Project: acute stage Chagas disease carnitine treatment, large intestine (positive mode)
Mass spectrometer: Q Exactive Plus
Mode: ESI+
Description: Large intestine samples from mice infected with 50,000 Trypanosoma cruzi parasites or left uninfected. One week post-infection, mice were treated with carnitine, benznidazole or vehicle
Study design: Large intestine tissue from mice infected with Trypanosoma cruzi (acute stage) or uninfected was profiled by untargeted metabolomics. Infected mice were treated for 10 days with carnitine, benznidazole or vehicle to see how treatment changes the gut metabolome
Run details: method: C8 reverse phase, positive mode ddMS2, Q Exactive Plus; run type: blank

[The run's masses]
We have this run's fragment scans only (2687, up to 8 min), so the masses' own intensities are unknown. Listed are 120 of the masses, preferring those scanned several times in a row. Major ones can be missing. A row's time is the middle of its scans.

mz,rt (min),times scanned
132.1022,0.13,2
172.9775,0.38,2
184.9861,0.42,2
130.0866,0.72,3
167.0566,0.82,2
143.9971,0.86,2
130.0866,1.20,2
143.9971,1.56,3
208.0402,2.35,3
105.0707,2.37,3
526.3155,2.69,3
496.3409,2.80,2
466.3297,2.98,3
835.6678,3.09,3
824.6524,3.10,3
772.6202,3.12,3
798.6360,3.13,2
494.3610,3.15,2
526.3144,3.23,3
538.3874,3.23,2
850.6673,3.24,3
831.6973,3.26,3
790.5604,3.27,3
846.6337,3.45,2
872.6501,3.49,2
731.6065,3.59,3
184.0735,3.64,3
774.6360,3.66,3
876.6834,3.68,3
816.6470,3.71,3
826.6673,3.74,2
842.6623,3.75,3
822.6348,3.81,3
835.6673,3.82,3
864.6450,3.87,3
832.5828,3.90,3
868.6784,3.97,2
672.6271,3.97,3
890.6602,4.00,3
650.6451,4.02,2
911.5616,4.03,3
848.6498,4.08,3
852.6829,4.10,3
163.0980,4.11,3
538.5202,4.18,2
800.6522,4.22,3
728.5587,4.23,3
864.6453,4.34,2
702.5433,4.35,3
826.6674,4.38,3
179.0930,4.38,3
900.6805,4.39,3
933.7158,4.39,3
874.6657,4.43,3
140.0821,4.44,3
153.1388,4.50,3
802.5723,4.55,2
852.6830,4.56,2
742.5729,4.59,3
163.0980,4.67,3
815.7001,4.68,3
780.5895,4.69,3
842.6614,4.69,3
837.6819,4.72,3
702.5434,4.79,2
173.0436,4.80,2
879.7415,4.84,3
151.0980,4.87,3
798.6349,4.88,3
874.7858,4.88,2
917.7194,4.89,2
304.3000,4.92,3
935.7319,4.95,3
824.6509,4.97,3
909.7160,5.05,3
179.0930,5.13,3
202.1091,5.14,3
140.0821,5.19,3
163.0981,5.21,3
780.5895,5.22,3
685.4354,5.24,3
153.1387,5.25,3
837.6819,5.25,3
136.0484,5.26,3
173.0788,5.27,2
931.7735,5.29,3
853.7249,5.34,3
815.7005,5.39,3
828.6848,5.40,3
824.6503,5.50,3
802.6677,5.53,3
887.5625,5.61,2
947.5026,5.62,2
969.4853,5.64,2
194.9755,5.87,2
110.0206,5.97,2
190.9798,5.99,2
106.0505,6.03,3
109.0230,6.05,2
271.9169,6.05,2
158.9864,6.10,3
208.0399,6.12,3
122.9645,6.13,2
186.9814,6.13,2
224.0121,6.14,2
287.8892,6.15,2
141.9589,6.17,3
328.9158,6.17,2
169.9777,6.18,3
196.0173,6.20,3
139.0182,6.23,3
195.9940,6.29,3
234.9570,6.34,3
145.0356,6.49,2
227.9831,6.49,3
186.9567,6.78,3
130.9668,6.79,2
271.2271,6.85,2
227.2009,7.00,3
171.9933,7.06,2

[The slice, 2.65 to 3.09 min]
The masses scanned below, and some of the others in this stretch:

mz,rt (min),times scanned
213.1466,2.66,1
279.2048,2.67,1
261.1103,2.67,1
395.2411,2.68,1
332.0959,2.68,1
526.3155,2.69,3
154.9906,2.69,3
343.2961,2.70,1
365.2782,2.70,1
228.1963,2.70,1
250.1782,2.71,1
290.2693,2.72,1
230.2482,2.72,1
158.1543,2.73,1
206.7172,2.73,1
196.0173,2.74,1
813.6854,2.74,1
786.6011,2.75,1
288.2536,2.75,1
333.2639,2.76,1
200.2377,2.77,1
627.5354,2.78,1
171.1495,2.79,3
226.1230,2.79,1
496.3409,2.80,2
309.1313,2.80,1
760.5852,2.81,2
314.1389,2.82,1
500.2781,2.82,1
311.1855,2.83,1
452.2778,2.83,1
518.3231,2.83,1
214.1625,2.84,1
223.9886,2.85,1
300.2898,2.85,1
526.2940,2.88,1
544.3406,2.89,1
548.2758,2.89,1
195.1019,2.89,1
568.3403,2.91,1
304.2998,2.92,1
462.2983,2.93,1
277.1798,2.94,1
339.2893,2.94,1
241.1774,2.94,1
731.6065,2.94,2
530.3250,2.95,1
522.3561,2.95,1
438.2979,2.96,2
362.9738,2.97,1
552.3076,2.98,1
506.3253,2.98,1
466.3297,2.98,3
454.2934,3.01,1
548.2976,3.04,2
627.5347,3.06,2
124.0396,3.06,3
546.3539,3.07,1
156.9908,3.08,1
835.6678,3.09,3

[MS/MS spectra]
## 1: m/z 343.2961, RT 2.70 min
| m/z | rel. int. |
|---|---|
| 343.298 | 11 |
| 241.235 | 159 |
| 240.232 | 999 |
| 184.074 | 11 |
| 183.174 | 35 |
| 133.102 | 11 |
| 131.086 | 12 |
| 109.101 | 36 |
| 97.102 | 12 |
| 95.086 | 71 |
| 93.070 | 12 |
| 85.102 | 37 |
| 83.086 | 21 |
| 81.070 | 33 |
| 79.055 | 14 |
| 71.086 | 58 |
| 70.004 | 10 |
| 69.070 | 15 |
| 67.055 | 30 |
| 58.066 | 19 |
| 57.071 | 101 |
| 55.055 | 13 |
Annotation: Composition C19H39N2O3+; not identified further. Likely class: Carboxylic acids and derivatives.
Peaks: m/z 57.071 C4H9+ | m/z 71.086 C5H11+ | m/z 95.086 C7H11+ | m/z 240.232 C15H30NO+ | m/z 343.298 precursor

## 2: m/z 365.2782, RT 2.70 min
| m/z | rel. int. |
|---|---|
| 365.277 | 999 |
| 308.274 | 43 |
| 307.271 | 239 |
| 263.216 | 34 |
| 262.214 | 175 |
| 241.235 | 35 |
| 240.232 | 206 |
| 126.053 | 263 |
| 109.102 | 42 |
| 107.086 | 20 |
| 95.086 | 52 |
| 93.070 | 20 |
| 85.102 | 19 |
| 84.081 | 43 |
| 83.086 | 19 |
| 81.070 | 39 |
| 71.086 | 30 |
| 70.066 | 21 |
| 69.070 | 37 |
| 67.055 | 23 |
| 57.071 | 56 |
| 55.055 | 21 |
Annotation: Likely Lauramidopropyl betaine, CCCCCCCCCCCC(=O)NCCC[N+](C)(C)CC(=O)[O-] or a close isomer (C19H38N2O3, [M+Na]+).
Peaks: m/z 55.055 C4H7+ | m/z 57.071 C4H9+ | m/z 67.055 C5H7+ | m/z 69.070 C5H9+ | m/z 70.066 C4H8N+ | m/z 71.086 C5H11+ | m/z 81.070 C6H9+ | m/z 83.086 C6H11+ | m/z 84.081 C5H10N+ | m/z 85.102 C6H13+ | m/z 93.070 C7H9+ | m/z 95.086 C7H11+ | m/z 107.086 C8H11+ | m/z 109.102 C8H13+ | m/z 126.053 C4H9NNaO2+ | m/z 262.214 C15H29NNaO+ | m/z 365.277 precursor

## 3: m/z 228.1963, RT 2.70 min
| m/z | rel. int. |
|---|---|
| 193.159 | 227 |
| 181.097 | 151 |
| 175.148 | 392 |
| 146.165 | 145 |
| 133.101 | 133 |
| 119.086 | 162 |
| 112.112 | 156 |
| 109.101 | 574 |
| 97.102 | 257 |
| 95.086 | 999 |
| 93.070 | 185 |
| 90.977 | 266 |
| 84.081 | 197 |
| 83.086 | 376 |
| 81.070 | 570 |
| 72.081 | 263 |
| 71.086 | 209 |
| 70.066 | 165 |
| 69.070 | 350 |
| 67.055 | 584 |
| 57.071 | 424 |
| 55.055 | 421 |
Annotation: Composition C13H26NO2+; not identified further.
Peaks: m/z 55.055 C4H7+ | m/z 57.071 C4H9+ | m/z 67.055 C5H7+ | m/z 69.070 C5H9+ | m/z 71.086 C5H11+ | m/z 81.070 C6H9+ | m/z 83.086 C6H11+ | m/z 93.070 C7H9+ | m/z 95.086 C7H11+ | m/z 97.102 C7H13+ | m/z 109.101 C8H13+ | m/z 119.086 C9H11+ | m/z 133.101 C10H13+ | m/z 175.148 C13H19+ (2 H2O + NH3 lost) | m/z 193.159 C13H21O+ (H2O + NH3 lost)

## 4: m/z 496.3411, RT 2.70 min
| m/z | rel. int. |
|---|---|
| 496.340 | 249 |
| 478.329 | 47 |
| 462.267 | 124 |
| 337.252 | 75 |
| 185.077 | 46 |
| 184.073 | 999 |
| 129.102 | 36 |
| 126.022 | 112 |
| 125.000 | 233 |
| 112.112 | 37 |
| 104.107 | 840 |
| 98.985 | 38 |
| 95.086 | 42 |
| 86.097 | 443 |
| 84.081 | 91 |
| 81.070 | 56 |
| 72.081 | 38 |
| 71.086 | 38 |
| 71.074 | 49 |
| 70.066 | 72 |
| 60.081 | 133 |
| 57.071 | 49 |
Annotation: Lipid: LPC 16:0 (C24H50NO7P, [M+H]+). Branching and the place of the chain on the backbone are not determined.
Peaks: m/z 57.071 C4H9+ | m/z 60.081 C3H10N+ | m/z 70.066 C4H8N+ | m/z 81.070 C6H9+ | m/z 84.081 C5H10N+ | m/z 86.097 C5H12N+ | m/z 95.086 C7H11+ | m/z 104.107 C5H14NO+ | m/z 125.000 C2H6O4P+ | m/z 184.073 C5H15NO4P+ | m/z 337.252 C17H38O4P+ | m/z 478.329 C24H49NO6P+ (H2O lost) | m/z 496.340 precursor

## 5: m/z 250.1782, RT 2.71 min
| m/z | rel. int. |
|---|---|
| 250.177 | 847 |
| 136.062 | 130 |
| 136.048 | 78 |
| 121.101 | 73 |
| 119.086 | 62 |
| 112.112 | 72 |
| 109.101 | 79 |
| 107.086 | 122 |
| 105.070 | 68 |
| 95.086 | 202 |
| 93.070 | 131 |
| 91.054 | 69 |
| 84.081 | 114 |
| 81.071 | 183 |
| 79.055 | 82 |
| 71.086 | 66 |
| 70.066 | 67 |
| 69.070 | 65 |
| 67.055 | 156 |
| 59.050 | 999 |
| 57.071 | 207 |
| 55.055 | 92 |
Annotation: Composition C13H25NNaO2+; not identified further. Another ion of the same compound would help confirm this.
Peaks: m/z 55.055 C4H7+ | m/z 57.071 C4H9+ | m/z 59.050 C3H7O+ | m/z 67.055 C5H7+ | m/z 69.070 C5H9+ | m/z 70.066 C4H8N+ | m/z 71.086 C5H11+ | m/z 79.055 C6H7+ | m/z 81.071 C6H9+ | m/z 84.081 C5H10N+ | m/z 91.054 C7H7+ | m/z 93.070 C7H9+ | m/z 95.086 C7H11+ | m/z 105.070 C8H9+ | m/z 107.086 C8H11+ | m/z 109.101 C8H13+ | m/z 112.112 C7H14N+ | m/z 119.086 C9H11+ | m/z 250.177 precursor

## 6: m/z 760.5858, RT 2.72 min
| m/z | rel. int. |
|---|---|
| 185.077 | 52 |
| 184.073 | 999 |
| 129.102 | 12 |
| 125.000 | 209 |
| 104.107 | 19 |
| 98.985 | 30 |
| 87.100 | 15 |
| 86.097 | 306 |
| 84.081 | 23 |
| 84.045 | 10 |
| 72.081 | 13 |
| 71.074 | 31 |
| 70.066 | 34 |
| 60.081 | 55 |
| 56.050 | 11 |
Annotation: phosphatidylcholine; PC 34:1; C42H82NO8P; [M+H]+.
Peaks: m/z 60.081 C3H10N+ | m/z 86.097 C5H12N+ | m/z 125.000 C2H6O4P+ | m/z 184.073 C5H15NO4P+

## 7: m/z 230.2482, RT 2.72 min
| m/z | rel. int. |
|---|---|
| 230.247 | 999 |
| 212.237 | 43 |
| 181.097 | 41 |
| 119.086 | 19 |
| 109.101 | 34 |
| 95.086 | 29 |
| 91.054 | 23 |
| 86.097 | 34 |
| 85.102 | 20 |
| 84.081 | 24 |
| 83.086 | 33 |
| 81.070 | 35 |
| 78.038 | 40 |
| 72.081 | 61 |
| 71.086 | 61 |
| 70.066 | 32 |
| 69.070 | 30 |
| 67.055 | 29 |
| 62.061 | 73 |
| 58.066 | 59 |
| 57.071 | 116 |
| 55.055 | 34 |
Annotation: Composition C14H32NO+; not identified further.
Peaks: m/z 55.055 C4H7+ | m/z 57.071 C4H9+ | m/z 58.066 C3H8N+ | m/z 62.061 C2H8NO+ | m/z 67.055 C5H7+ | m/z 69.070 C5H9+ | m/z 70.066 C4H8N+ | m/z 71.086 C5H11+ | m/z 72.081 C4H10N+ | m/z 81.070 C6H9+ | m/z 83.086 C6H11+ | m/z 84.081 C5H10N+ | m/z 85.102 C6H13+ | m/z 86.097 C5H12N+ | m/z 95.086 C7H11+ | m/z 109.101 C8H13+ | m/z 212.237 C14H30N+ (H2O lost) | m/z 230.247 precursor

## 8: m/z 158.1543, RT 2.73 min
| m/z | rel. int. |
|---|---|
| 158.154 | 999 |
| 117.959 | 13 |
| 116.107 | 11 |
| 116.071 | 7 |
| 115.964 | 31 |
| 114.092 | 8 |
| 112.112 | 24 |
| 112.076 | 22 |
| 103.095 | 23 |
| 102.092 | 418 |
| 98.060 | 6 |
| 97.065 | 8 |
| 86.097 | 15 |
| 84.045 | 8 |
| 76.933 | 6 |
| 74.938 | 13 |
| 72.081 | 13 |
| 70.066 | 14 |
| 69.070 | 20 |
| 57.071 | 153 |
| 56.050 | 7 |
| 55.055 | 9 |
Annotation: Likely formula C9H19NO ([M+H]+, ion C9H20NO+).
Peaks: m/z 57.071 C4H9+ | m/z 69.070 C5H9+ (C4H11NO lost) | m/z 102.092 C5H12NO+ (C4H8 lost) | m/z 112.112 C7H14N+ (C2H6O lost) | m/z 158.154 precursor

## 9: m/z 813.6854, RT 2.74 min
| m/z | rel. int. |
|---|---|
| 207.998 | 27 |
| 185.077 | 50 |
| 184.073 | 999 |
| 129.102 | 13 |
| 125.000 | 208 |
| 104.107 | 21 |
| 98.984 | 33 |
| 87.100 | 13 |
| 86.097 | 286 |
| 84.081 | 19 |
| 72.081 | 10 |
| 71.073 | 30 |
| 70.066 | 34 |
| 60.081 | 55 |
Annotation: Lipid: SM 42:2;O2 (C47H93N2O6P, [M+H]+).
Peaks: m/z 60.081 C3H10N+ | m/z 86.097 C5H12N+ | m/z 125.000 C2H6O4P+ | m/z 184.073 C5H15NO4P+

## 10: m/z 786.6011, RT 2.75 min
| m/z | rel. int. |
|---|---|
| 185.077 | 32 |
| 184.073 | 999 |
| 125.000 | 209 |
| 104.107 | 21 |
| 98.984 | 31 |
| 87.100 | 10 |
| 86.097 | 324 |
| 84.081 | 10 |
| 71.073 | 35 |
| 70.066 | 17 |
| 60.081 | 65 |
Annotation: PC 36:2, C44H84NO8P, [M+H]+; phosphatidylcholine by its class-specific fragments. Only the total of carbons and double bonds is known.
Peaks: m/z 60.081 C3H10N+ | m/z 86.097 C5H12N+ | m/z 125.000 C2H6O4P+ | m/z 184.073 C5H15NO4P+

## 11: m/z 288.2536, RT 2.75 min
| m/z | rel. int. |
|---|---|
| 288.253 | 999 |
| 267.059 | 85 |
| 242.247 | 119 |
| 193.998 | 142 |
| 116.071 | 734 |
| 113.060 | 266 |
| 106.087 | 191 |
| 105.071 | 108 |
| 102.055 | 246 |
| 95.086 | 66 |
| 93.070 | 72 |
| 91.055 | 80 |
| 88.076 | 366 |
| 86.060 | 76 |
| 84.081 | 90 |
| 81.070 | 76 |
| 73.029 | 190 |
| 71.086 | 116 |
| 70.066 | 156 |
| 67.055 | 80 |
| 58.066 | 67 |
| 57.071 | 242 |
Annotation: Likely formula C16H33NO3 ([M+H]+, ion C16H34NO3+).
Peaks: m/z 57.071 C4H9+ | m/z 58.066 C3H8N+ | m/z 67.055 C5H7+ | m/z 70.066 C4H8N+ | m/z 71.086 C5H11+ | m/z 73.029 C3H5O2+ | m/z 81.070 C6H9+ | m/z 84.081 C5H10N+ | m/z 86.060 C4H8NO+ | m/z 88.076 C4H10NO+ | m/z 91.055 C7H7+ | m/z 93.070 C7H9+ | m/z 95.086 C7H11+ | m/z 102.055 C4H8NO2+ | m/z 105.071 C8H9+ | m/z 106.087 C4H12NO2+ | m/z 113.060 C6H9O2+ | m/z 116.071 C5H10NO2+ | m/z 288.253 precursor
Ranked candidates for C16H33NO3 [M+H]+: 2-(dodecylamino)-3-hydroxybutanoic acid, CCCCCCCCCCCCNC(C(=O)O)C(C)O (30%) | CCCCCCCCCCCCCNC(CO)C(=O)O (7%) | something else (63%)

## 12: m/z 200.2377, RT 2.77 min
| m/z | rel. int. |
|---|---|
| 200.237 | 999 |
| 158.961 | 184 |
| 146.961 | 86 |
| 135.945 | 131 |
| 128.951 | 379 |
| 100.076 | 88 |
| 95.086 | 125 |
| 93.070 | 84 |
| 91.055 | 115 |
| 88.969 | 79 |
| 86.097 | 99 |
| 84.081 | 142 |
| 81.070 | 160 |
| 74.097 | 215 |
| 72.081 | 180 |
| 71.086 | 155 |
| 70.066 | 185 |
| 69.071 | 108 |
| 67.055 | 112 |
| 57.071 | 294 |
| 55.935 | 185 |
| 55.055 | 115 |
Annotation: Composition C13H30N+; not identified further. This scan alone may not settle the call.

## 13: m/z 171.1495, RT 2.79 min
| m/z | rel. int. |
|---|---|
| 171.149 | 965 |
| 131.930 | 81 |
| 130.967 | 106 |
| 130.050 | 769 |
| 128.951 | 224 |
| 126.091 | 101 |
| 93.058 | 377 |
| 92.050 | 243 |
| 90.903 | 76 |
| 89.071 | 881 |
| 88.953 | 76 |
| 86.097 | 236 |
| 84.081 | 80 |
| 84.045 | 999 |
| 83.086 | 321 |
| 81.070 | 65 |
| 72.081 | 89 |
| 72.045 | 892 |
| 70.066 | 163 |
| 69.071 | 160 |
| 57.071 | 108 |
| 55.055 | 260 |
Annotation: Tentative composition C9H19N2O+.
Peaks: m/z 55.055 C4H7+ | m/z 57.071 C4H9+ | m/z 69.071 C5H9+ | m/z 70.066 C4H8N+ | m/z 72.045 C3H6NO+ (C6H13N lost) | m/z 72.081 C4H10N+ (C5H9NO lost) | m/z 81.070 C6H9+ (C3H10N2O lost) | m/z 83.086 C6H11+ (C3H8N2O lost) | m/z 84.045 C4H6NO+ (C5H13N lost) | m/z 84.081 C5H10N+ (C4H9NO lost) | m/z 86.097 C5H12N+ (C4H7NO lost) | m/z 89.071 C3H9N2O+ (C6H10 lost) | m/z 92.050 C6H6N+ | m/z 93.058 C6H7N+• | m/z 126.091 C7H12NO+ (C2H7N lost) | m/z 171.149 precursor

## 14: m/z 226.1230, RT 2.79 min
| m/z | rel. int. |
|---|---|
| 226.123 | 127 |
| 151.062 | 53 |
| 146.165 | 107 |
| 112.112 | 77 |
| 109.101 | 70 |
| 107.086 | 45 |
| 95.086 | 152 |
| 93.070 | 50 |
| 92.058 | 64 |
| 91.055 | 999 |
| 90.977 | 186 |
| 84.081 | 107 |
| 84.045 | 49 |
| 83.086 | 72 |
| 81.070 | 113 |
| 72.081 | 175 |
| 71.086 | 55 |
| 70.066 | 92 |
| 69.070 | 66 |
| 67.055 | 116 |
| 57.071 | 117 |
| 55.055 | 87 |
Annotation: Likely formula C15H15NO ([M+H]+, ion C15H16NO+).
Peaks: m/z 55.055 C4H7+ | m/z 57.071 C4H9+ | m/z 67.055 C5H7+ | m/z 69.070 C5H9+ | m/z 70.066 C4H8N+ | m/z 71.086 C5H11+ | m/z 72.081 C4H10N+ | m/z 81.070 C6H9+ | m/z 83.086 C6H11+ | m/z 84.045 C4H6NO+ | m/z 84.081 C5H10N+ | m/z 91.055 C7H7+ | m/z 93.070 C7H9+ | m/z 95.086 C7H11+ | m/z 107.086 C8H11+ | m/z 226.123 precursor

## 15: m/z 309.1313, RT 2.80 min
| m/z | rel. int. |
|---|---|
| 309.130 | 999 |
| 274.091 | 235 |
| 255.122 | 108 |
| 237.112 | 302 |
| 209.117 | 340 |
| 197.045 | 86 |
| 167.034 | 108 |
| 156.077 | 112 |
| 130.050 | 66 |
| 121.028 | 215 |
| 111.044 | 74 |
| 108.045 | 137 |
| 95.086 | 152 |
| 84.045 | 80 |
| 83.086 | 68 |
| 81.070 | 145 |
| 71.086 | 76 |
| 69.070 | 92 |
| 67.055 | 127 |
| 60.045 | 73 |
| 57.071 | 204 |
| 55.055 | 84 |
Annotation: Fragments with one fitting formula: 130.050 C5H8NO3+, 111.044 C6H7O2+, 108.045 C6H6NO+, 95.086 C7H11+, 84.045 C4H6NO+, 83.086 C6H11+, 81.070 C6H9+, 71.086 C5H11+, 69.070 C5H9+, 67.055 C5H7+. Possible markers: 84.045 (glutamate or glutamine fragment).

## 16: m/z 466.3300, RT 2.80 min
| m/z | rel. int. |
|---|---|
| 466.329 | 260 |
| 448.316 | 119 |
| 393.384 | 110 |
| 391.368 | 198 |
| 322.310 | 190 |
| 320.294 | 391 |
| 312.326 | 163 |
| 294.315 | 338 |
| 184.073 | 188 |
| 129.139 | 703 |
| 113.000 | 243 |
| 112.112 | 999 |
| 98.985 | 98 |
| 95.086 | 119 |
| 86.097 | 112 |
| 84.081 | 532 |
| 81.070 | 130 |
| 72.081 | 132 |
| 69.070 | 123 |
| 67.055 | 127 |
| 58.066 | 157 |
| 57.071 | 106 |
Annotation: Probably LPE O-18:1, C23H48NO6P, as [M+H]+. This scan alone may not settle the call.
Peaks: m/z 57.071 C4H9+ | m/z 58.066 C3H8N+ | m/z 67.055 C5H7+ | m/z 69.070 C5H9+ | m/z 72.081 C4H10N+ | m/z 81.070 C6H9+ | m/z 84.081 C5H10N+ | m/z 86.097 C5H12N+ | m/z 95.086 C7H11+ | m/z 98.985 H4O4P+ | m/z 112.112 C7H14N+ | m/z 113.000 CH6O4P+ | m/z 184.073 C5H15NO4P+ | m/z 466.329 precursor

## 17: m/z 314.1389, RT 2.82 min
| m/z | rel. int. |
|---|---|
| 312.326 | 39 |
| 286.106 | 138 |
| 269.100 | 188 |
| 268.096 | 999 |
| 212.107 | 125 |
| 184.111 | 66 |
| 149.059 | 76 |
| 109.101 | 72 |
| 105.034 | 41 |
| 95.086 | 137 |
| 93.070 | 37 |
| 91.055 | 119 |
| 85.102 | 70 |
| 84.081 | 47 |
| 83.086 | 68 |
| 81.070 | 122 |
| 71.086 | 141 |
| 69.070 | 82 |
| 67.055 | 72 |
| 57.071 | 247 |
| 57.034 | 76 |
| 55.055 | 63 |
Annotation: Composition C18H20NO4+; not identified further.

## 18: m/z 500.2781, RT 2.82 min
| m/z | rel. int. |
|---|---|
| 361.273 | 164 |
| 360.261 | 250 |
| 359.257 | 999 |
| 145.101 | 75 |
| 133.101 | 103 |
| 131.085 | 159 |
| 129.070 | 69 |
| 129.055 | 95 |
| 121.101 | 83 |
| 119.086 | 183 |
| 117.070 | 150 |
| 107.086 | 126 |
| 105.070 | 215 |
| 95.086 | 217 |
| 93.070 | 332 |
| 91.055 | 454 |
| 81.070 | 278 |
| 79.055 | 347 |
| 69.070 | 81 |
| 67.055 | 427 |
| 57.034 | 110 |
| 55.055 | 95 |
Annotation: Fragments are those of a lysophosphatidylethanolamine. Mass fits LPE 20:5, C25H42NO7P, as [M+H]+. The chain is known only by its carbons and double bonds.
Peaks: m/z 55.055 C4H7+ | m/z 57.034 C3H5O+ | m/z 67.055 C5H7+ | m/z 69.070 C5H9+ | m/z 79.055 C6H7+ | m/z 81.070 C6H9+ | m/z 91.055 C7H7+ | m/z 93.070 C7H9+ | m/z 95.086 C7H11+ | m/z 105.070 C8H9+ | m/z 107.086 C8H11+ | m/z 117.070 C9H9+ | m/z 119.086 C9H11+ | m/z 129.055 C6H9O3+ | m/z 129.070 C10H9+ | m/z 131.085 C10H11+ | m/z 133.101 C10H13+ | m/z 145.101 C11H13+

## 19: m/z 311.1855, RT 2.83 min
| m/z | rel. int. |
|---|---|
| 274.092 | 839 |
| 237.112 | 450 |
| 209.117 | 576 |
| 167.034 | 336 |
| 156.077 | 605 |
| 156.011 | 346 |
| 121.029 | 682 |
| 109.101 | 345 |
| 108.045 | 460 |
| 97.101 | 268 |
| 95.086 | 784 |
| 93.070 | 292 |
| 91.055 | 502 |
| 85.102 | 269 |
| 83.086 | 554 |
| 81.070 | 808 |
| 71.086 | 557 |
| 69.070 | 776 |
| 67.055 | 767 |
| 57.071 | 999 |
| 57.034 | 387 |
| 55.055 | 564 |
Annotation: Fragments with one fitting formula: 109.101 C8H13+, 108.045 C6H6NO+, 97.101 C7H13+, 95.086 C7H11+, 93.070 C7H9+, 91.055 C7H7+, 85.102 C6H13+, 83.086 C6H11+, 81.070 C6H9+, 69.070 C5H9+, 67.055 C5H7+. Possible markers: 91.055 (benzyl or tropylium).

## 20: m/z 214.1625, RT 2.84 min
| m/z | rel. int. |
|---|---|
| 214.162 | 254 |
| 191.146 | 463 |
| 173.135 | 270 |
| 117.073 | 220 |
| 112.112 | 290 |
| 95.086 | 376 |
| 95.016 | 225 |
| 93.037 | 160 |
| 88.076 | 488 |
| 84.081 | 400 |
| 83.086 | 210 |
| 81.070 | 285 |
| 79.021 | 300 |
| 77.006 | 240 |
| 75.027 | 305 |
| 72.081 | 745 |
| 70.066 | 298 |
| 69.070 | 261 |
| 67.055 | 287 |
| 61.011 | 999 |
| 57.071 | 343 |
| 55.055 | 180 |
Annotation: Tentative composition C12H24NS+. This spectrum alone may not be enough to confirm it.
Peaks: m/z 55.055 C4H7+ | m/z 57.071 C4H9+ | m/z 61.011 C2H5S+ | m/z 67.055 C5H7+ | m/z 69.070 C5H9+ | m/z 70.066 C4H8N+ | m/z 72.081 C4H10N+ | m/z 75.027 C3H7S+ | m/z 81.070 C6H9+ | m/z 83.086 C6H11+ | m/z 84.081 C5H10N+ | m/z 95.086 C7H11+ | m/z 112.112 C7H14N+ | m/z 117.073 C6H13S+ (C6H11N lost) | m/z 173.135 C10H21S+ (C2H3N lost) | m/z 214.162 precursor

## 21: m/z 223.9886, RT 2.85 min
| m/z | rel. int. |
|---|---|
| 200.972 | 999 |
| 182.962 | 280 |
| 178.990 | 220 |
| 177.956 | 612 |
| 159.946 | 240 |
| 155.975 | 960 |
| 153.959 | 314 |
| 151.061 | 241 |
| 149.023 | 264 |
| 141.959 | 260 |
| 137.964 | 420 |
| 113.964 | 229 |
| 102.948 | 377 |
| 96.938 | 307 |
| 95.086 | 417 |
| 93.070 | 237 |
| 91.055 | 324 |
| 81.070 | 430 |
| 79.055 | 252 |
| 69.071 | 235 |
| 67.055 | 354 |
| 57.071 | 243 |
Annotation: Likely inorganic or metal-containing ion. This scan alone may not settle the call.

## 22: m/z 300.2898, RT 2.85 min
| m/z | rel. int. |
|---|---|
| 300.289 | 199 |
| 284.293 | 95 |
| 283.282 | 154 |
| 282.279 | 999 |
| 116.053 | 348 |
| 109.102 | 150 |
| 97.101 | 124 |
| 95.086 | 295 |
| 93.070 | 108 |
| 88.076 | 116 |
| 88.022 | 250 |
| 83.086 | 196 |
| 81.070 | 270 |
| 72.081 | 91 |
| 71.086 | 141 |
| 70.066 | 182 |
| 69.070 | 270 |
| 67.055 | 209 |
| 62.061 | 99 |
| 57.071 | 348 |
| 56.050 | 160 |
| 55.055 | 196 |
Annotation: Likely formula C18H37NO2 ([M+H]+, ion C18H38NO2+).
Peaks: m/z 55.055 C4H7+ | m/z 56.050 C3H6N+ | m/z 57.071 C4H9+ | m/z 62.061 C2H8NO+ | m/z 67.055 C5H7+ | m/z 69.070 C5H9+ | m/z 70.066 C4H8N+ | m/z 71.086 C5H11+ | m/z 72.081 C4H10N+ | m/z 81.070 C6H9+ | m/z 83.086 C6H11+ | m/z 88.076 C4H10NO+ | m/z 93.070 C7H9+ | m/z 95.086 C7H11+ | m/z 97.101 C7H13+ | m/z 109.102 C8H13+ | m/z 300.289 precursor
Ranked candidates for C18H37NO2 [M+H]+: 1-[(2S,3R)-3-(hydroxymethyl)aziridin-2-yl]pentadecan-1-ol, CCCCCCCCCCCCCCC(O)C1NC1CO (6%) | 2-(2-hydroxyethylamino)hexadec-3-en-1-ol, CCCCCCCCCCCCC=CC(CO)NCCO (5%) | something else (89%)

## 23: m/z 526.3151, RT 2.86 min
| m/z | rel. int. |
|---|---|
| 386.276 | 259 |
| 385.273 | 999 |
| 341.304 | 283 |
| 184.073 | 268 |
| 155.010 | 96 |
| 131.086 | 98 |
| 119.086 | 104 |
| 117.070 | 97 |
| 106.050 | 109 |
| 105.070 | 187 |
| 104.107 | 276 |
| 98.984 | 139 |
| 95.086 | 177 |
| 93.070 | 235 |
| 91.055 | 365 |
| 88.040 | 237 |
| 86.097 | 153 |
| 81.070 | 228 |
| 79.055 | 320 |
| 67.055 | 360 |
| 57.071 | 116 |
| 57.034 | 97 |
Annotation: Tentatively the lipid LPS 18:0 (C24H48NO9P, [M+H]+).
Peaks: m/z 57.034 C3H5O+ | m/z 57.071 C4H9+ | m/z 67.055 C5H7+ | m/z 79.055 C6H7+ | m/z 81.070 C6H9+ | m/z 86.097 C5H12N+ | m/z 88.040 C3H6NO2+ | m/z 91.055 C7H7+ | m/z 93.070 C7H9+ | m/z 95.086 C7H11+ | m/z 98.984 H4O4P+ | m/z 104.107 C5H14NO+ | m/z 105.070 C8H9+ | m/z 106.050 C3H8NO3+ | m/z 117.070 C9H9+ | m/z 119.086 C9H11+ | m/z 131.086 C10H11+ | m/z 155.010 C3H8O5P+ | m/z 184.073 C5H15NO4P+ | m/z 385.273 C18H42O6P+

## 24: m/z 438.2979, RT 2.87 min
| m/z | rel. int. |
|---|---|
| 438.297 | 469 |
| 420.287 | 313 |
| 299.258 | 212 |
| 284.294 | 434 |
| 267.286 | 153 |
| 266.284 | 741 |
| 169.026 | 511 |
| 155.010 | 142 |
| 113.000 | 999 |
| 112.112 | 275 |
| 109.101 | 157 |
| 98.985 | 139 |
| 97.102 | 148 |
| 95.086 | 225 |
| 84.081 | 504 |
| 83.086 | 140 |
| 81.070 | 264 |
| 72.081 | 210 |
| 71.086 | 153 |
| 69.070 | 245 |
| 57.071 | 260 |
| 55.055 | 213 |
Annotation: Probably LPE O-16:1, C21H44NO6P, as [M+H]+.
Peaks: m/z 55.055 C4H7+ | m/z 57.071 C4H9+ | m/z 69.070 C5H9+ | m/z 71.086 C5H11+ | m/z 72.081 C4H10N+ | m/z 81.070 C6H9+ | m/z 83.086 C6H11+ | m/z 84.081 C5H10N+ | m/z 95.086 C7H11+ | m/z 97.102 C7H13+ | m/z 98.985 H4O4P+ | m/z 109.101 C8H13+ | m/z 112.112 C7H14N+ | m/z 113.000 CH6O4P+ | m/z 155.010 C3H8O5P+ | m/z 169.026 C4H10O5P+ | m/z 420.287 C21H43NO5P+ (H2O lost) | m/z 438.297 precursor

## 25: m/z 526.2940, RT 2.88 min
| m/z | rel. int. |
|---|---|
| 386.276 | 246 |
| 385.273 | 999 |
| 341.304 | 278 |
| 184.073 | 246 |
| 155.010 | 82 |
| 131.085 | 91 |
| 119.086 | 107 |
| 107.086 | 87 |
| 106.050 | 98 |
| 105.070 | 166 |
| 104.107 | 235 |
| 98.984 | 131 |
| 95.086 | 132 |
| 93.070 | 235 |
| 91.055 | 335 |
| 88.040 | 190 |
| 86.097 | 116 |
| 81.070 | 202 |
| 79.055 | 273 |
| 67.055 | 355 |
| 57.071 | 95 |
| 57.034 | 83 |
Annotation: Composition C27H45NO7P+; not identified further. Likely class: Glycerophospholipids.
Peaks: m/z 57.034 C3H5O+ | m/z 57.071 C4H9+ | m/z 67.055 C5H7+ | m/z 79.055 C6H7+ | m/z 81.070 C6H9+ | m/z 86.097 C5H12N+ | m/z 88.040 C3H6NO2+ | m/z 91.055 C7H7+ | m/z 93.070 C7H9+ | m/z 95.086 C7H11+ | m/z 98.984 H4O4P+ | m/z 104.107 C5H14NO+ | m/z 105.070 C8H9+ | m/z 106.050 C3H8NO3+ | m/z 107.086 C8H11+ | m/z 119.086 C9H11+ | m/z 131.085 C10H11+ | m/z 155.010 C3H8O5P+ | m/z 184.073 C5H15NO4P+

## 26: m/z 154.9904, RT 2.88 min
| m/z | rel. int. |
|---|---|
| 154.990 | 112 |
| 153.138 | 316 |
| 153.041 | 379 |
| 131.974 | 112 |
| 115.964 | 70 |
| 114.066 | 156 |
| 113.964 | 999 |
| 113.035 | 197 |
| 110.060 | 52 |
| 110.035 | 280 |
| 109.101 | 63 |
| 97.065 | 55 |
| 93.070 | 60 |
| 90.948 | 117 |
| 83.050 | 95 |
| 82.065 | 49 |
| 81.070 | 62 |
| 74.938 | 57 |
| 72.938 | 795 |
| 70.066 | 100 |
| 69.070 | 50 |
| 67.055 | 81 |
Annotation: Probably not a sample metabolite as such: iron adduct ion, FeC4H7N2O+.

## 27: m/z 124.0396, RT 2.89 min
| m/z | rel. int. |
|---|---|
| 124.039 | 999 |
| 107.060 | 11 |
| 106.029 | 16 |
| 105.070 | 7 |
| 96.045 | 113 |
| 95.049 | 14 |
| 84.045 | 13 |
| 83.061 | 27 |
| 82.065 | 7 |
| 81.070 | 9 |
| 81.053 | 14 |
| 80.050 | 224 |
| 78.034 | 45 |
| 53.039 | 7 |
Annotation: [M+H]+ of C6H5NO2; best candidate, uncertain: nicotinic acid, O=C(O)c1cccnc1. Likely class: Pyridines and derivatives.
Peaks: m/z 78.034 C5H4N+ (CH2O2 lost) | m/z 80.050 C5H6N+ (CO2 lost) | m/z 96.045 C5H6NO+ (CO lost) | m/z 106.029 C6H4NO+ (H2O lost) | m/z 124.039 precursor
Ranked candidates for C6H5NO2 [M+H]+: nicotinic acid, O=C(O)c1cccnc1 (66%) | something else (34%)

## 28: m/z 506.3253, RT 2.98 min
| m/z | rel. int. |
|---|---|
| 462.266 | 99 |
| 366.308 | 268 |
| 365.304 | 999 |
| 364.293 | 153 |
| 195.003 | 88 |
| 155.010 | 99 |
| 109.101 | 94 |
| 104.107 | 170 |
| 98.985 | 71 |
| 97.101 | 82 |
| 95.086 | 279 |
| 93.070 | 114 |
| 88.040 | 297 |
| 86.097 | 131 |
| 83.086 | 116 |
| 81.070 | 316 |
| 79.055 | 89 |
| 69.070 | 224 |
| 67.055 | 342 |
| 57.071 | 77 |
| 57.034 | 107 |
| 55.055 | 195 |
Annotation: Lipid: LPE 20:2 (C25H48NO7P, [M+H]+).
Peaks: m/z 55.055 C4H7+ | m/z 57.034 C3H5O+ | m/z 57.071 C4H9+ | m/z 67.055 C5H7+ | m/z 69.070 C5H9+ | m/z 79.055 C6H7+ | m/z 81.070 C6H9+ | m/z 83.086 C6H11+ | m/z 88.040 C3H6NO2+ | m/z 93.070 C7H9+ | m/z 95.086 C7H11+ | m/z 97.101 C7H13+ | m/z 98.985 H4O4P+ | m/z 109.101 C8H13+ | m/z 155.010 C3H8O5P+

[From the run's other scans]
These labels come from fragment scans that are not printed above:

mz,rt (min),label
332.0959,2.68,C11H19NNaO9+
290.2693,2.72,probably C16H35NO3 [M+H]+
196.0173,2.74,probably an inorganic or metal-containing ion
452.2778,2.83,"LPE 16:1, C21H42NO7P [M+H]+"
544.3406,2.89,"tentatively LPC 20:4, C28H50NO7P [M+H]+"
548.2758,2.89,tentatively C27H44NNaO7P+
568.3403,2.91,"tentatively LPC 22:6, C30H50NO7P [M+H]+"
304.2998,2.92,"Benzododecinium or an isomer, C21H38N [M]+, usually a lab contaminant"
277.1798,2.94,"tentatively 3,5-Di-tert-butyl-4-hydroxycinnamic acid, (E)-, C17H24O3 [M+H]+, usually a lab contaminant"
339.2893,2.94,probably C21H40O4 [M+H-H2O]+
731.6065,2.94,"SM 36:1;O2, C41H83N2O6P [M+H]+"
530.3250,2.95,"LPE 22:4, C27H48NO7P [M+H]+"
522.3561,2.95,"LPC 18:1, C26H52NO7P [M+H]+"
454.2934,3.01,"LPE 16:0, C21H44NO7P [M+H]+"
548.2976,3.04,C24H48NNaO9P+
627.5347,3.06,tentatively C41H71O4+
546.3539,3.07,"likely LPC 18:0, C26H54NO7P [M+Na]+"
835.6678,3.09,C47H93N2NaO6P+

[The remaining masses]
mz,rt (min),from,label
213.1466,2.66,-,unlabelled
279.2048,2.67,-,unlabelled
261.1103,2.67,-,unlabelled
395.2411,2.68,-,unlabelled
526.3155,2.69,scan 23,"tentatively LPS 18:0, C24H48NO9P [M+H]+"
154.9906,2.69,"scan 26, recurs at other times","probably an iron adduct ion (perhaps background, or a peak's tail)"
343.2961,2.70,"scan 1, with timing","probably [M+H]+ of the molecule that gives 365.2782 (likely Lauramidopropyl betaine or an isomer), usually a lab contaminant"
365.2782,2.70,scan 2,"likely Lauramidopropyl betaine or an isomer, C19H38N2O3 [M+Na]+, usually a lab contaminant"
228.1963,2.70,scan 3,C13H26NO2+
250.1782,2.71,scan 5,probably C13H25NNaO2+
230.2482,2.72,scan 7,C14H32NO+
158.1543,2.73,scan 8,probably C9H19NO [M+H]+
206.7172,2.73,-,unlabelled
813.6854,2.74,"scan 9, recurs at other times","SM 42:2;O2, C47H93N2O6P [M+H]+ (perhaps background, or a peak's tail)"
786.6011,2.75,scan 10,"PC 36:2, C44H84NO8P [M+H]+"
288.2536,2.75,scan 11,probably C16H33NO3 [M+H]+
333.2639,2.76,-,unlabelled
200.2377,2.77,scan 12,probably C13H30N+
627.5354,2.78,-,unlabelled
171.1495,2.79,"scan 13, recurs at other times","tentatively C9H19N2O+ (perhaps background, or a peak's tail)"
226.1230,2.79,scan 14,probably C15H15NO [M+H]+
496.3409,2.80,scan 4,"LPC 16:0, C24H50NO7P [M+H]+"
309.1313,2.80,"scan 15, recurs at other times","unlabelled (perhaps background, or a peak's tail)"
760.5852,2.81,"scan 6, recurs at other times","PC 34:1, C42H82NO8P [M+H]+ (perhaps background, or a peak's tail)"
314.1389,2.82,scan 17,probably C18H20NO4+
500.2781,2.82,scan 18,"LPE 20:5, C25H42NO7P [M+H]+"
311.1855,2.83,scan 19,unlabelled
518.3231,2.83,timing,probably [M+Na]+ of the molecule that gives 496.3409 (LPC 16:0)
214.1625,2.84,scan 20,tentatively C12H24NS+
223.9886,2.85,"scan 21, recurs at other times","probably an inorganic or metal-containing ion (perhaps background, or a peak's tail)"
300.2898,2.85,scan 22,probably C18H37NO2 [M+H]+
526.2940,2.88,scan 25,C27H45NO7P+
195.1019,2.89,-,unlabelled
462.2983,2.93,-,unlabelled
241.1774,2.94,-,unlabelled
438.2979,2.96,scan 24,"likely LPE O-16:1, C21H44NO6P [M+H]+"
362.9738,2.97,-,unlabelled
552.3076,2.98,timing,probably [M+Na]+ of the molecule that gives 530.3250 (LPE 22:4)
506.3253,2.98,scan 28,"LPE 20:2, C25H48NO7P [M+H]+"
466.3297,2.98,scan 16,"likely LPE O-18:1, C23H48NO6P [M+H]+"
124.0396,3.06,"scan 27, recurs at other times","tentatively nicotinic acid, C6H5NO2 [M+H]+ (perhaps background, or a peak's tail)"
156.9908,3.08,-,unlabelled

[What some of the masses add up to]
- At 2.70 min, 2 masses probably come from one molecule, likely Lauramidopropyl betaine or an isomer (C19H38N2O3), usually a lab contaminant: 365.2782 [M+Na]+ and 343.2961 [M+H]+.
- At 2.80 min, 2 masses probably come from one molecule, LPC 16:0 (C24H50NO7P): 496.3409 [M+H]+ and 518.3231 [M+Na]+.
- At 2.95 min, 2 masses probably come from one molecule, LPE 22:4 (C27H48NO7P): 530.3250 [M+H]+ and 552.3076 [M+Na]+.